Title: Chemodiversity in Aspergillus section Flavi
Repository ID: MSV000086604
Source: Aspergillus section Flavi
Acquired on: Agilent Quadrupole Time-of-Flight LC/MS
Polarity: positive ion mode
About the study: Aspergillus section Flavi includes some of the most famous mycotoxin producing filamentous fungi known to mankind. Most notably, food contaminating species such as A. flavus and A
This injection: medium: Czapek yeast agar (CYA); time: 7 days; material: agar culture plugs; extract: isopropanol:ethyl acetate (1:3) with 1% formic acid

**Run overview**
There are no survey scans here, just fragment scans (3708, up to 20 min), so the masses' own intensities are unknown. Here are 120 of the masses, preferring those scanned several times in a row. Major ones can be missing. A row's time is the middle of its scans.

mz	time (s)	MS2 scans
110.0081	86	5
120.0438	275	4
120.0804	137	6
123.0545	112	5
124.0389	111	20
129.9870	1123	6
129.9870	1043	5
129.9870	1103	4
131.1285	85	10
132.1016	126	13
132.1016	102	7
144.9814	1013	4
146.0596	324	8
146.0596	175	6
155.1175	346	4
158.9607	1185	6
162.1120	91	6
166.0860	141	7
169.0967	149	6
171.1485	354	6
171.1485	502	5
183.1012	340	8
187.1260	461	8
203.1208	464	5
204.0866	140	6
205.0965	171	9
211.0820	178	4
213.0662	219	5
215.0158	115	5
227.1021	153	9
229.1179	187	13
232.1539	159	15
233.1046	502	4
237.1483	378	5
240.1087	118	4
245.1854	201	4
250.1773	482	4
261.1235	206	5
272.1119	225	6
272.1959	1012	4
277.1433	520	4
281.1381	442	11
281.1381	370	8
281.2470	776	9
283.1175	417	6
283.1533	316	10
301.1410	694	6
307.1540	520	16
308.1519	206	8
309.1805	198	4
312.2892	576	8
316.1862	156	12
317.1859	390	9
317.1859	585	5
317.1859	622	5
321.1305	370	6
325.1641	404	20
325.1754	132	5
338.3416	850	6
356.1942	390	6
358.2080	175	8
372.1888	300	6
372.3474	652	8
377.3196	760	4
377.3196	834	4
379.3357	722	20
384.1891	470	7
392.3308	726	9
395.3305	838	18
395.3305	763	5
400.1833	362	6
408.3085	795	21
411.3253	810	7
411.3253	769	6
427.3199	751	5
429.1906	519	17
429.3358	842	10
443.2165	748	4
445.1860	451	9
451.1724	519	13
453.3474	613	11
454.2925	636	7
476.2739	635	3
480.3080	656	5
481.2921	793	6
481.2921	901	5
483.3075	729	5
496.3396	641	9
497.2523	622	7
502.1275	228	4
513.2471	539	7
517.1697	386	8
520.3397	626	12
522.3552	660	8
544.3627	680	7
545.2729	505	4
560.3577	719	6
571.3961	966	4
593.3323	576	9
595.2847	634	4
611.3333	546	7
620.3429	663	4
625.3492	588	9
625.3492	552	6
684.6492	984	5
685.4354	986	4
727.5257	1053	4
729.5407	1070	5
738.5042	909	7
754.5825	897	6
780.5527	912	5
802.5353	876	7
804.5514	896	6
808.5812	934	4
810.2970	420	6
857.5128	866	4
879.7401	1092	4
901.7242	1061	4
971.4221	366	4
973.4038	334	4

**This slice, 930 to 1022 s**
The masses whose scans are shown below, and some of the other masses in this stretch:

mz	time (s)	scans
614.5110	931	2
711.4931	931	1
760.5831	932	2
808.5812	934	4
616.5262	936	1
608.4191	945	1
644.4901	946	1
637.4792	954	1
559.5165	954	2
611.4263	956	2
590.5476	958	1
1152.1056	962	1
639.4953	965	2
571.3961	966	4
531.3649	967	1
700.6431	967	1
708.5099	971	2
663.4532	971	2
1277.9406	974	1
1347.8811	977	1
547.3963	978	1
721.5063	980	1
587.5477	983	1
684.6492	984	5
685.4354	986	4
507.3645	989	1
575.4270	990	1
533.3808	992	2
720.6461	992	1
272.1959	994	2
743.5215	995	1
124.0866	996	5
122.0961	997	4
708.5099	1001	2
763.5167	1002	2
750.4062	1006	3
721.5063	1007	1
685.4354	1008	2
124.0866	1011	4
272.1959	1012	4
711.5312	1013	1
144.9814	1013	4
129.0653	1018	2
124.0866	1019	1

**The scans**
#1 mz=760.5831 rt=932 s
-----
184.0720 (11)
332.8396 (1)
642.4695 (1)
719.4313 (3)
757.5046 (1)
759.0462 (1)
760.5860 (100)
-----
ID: Lipid: PC 34:1 (C42H82NO8P, [M+H]+). Sum composition; the individual chains are not resolved.

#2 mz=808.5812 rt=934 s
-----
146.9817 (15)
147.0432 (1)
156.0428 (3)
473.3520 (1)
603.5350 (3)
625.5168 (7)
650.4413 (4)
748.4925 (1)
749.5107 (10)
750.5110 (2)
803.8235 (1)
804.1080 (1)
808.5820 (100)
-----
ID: Fragments: 749.5107 C41H75NaO8P+, 603.5350 C39H71O4+, 146.9817 C2H5NaO4P+. Ion formula C44H84NNaO8P+; adduct and structure open. Class: Glycerophospholipids.

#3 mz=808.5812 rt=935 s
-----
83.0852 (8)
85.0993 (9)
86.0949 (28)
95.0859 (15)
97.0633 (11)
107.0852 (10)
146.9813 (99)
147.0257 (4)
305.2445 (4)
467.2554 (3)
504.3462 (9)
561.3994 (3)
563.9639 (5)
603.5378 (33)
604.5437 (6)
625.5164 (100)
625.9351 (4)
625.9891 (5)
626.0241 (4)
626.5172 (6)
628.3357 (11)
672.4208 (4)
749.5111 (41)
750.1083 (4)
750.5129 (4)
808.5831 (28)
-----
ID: Fragment formulas: 749.5111 C41H75NaO8P+, 146.9813 C2H5NaO4P+, 107.0852 C8H11+, 95.0859 C7H11+. Ion formula C44H84NNaO8P+; adduct and structure open. Class: Glycerophospholipids.

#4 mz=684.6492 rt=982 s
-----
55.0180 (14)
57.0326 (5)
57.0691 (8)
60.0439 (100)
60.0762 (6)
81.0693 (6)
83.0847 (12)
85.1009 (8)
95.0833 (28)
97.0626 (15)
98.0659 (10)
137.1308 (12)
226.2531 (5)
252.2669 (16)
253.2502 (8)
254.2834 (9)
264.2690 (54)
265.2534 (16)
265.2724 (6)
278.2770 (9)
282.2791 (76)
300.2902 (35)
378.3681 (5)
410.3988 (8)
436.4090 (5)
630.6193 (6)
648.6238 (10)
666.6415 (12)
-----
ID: Fragments: 300.2902 C18H38NO2+, 282.2791 C18H36NO+, 265.2534 C18H33O+, 264.2690 C18H34N+, 252.2669 C17H34N+, 60.0439 C2H6NO+. Ion formula C42H86NO5+; adduct and structure open. Class: Sphingolipids.

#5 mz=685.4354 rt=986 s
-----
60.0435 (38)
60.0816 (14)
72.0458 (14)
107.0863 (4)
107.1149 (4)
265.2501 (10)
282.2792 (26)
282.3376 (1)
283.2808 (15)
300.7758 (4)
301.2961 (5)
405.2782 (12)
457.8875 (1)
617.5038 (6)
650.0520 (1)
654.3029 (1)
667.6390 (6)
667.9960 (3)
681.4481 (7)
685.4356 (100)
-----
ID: Ion formula probably C42H63NaO4P+. This ion alone may not settle the call.

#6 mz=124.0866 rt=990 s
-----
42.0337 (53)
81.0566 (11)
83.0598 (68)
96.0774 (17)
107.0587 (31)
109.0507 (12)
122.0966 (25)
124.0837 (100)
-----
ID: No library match. No confident formula. Small ions: 83.0598 C4H7N2+, 42.0337 C2H4N+.

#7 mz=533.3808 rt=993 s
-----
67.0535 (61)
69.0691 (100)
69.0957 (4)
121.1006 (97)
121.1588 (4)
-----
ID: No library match. Formula candidates: C32H53O6+ 0.27. Small ions: 121.1006 C9H13+, 69.0691 C5H9+, 67.0535 C5H7+.

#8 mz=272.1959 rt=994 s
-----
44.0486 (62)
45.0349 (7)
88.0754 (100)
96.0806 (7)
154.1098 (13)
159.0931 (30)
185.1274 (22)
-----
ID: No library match. Formula candidates: C13H26N3O3+ 0.67. If right, neutral C13H25N3O3, [M+H]+. Under C13H26N3O3+: assigned product ions: 88.0754 C4H10NO+, 44.0486 C2H6N+.

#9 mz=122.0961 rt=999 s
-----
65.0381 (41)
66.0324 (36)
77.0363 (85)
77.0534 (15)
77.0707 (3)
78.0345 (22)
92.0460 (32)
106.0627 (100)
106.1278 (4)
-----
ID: Ion formula C8H12N+; adduct and structure open. This scan alone may not settle the call. Much of the strong signal is not assigned to this ion.

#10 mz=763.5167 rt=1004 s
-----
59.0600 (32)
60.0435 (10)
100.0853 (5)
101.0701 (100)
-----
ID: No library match. No confident formula. Small ions: 101.0701 C4H9N2O+, 60.0435 C2H6NO+, 59.0600 C2H7N2+.

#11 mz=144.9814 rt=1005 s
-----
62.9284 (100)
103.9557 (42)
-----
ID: Ion formula probably C2H7ClO3P+. This scan alone may not settle the call. Much of the strong signal is not assigned to this ion.

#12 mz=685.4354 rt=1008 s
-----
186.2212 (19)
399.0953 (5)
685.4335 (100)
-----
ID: Ion formula C42H63NaO4P+; adduct and structure open. This ion alone may not settle the call.

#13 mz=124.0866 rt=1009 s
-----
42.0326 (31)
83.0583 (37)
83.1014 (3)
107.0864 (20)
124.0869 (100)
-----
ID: Ion formula C6H10N3+; adduct and structure open.

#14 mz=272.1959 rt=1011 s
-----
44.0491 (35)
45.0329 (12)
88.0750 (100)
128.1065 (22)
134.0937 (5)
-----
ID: Ion formula probably C13H26N3O3+. This scan alone may not settle the call.

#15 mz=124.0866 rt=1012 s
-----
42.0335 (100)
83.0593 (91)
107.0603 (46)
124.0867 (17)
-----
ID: Assigned ions: 107.0603 C6H7N2+, 83.0593 C4H7N2+, 42.0335 C2H4N+. Ion formula C6H10N3+; adduct and structure open.

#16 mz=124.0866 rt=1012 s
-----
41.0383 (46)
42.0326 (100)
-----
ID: C6H10N3+; most likely C6H9N3 as [M+H]+. No structure assigned.

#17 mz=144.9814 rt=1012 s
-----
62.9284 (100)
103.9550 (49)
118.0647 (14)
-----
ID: Ion formula probably C2H7ClO3P+. This scan alone may not settle the call. Much of the strong signal is not assigned to this ion.

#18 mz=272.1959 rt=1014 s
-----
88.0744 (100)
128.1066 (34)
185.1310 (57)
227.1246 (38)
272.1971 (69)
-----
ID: Ion formula probably C13H26N3O3+. This scan alone may not settle the call.

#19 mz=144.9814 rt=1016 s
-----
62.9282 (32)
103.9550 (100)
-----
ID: Ion formula probably C2H7ClO3P+. This scan alone may not settle the call. Much of the strong signal is not assigned to this ion.

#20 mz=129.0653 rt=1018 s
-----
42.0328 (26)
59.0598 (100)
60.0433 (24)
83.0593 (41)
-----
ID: Assigned ions: 83.0593 C4H7N2+, 59.0598 C2H7N2+, 42.0328 C2H4N+. Ion formula C5H9N2O2+; adduct and structure open.

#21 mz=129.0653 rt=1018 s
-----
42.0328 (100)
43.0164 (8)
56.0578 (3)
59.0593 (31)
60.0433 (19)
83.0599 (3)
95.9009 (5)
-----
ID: Ion formula probably C5H9N2O2+.
Structure candidates, most likely first: CC(=O)NCC(N)C(=O)O as [M+H-H2O]+, p=0.09; N-(2-oxoazetidin-3-yl)acetamide, CC(=O)NC1CNC1=O as [M+H]+, p=0.04; none of these, p=0.87

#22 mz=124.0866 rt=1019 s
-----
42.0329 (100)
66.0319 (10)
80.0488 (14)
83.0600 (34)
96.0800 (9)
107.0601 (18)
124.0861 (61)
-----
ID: Fragment formulas: 107.0601 C6H7N2+, 83.0600 C4H7N2+, 80.0488 C5H6N+, 42.0329 C2H4N+. Ion formula C6H10N3+; adduct and structure open.

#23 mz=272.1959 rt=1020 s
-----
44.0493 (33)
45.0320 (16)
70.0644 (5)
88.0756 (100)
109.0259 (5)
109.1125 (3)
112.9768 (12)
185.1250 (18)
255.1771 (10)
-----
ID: Ion formula probably C13H26N3O3+. This scan alone may not settle the call.

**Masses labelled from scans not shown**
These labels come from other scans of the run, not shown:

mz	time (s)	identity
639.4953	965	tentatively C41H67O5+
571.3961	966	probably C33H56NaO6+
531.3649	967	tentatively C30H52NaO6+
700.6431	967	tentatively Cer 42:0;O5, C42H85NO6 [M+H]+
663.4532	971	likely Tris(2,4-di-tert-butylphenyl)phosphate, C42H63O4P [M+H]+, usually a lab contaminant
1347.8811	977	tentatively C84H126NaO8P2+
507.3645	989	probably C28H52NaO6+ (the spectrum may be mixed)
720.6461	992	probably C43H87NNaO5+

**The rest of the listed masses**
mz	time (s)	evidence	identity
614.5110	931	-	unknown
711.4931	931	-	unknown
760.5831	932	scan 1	PC 34:1, C42H82NO8P [M+H]+
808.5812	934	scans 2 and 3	C44H84NNaO8P+
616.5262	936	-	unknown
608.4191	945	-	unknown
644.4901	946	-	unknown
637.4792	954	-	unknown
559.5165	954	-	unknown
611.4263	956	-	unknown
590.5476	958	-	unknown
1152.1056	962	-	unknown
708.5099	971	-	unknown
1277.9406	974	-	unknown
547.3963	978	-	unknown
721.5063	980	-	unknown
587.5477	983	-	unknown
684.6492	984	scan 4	C42H86NO5+
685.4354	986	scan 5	tentatively C42H63NaO4P+
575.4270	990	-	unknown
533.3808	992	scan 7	unknown
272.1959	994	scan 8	unknown
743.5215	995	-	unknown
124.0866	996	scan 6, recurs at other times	unknown (perhaps background, or a peak's tail)
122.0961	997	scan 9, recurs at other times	probably C8H12N+ (the spectrum may be mixed) (perhaps background, or a peak's tail)
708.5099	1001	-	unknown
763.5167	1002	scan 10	unknown
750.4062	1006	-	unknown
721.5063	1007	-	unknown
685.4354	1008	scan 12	probably C42H63NaO4P+
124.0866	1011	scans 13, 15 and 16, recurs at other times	probably C6H9N3 [M+H]+ (perhaps background, or a peak's tail)
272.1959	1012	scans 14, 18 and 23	tentatively C13H26N3O3+
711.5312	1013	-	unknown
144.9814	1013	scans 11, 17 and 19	tentatively C2H7ClO3P+ (the spectrum may be mixed)
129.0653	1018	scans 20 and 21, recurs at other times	C5H9N2O2+ (perhaps background, or a peak's tail)
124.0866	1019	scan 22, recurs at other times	C6H10N3+ (perhaps background, or a peak's tail)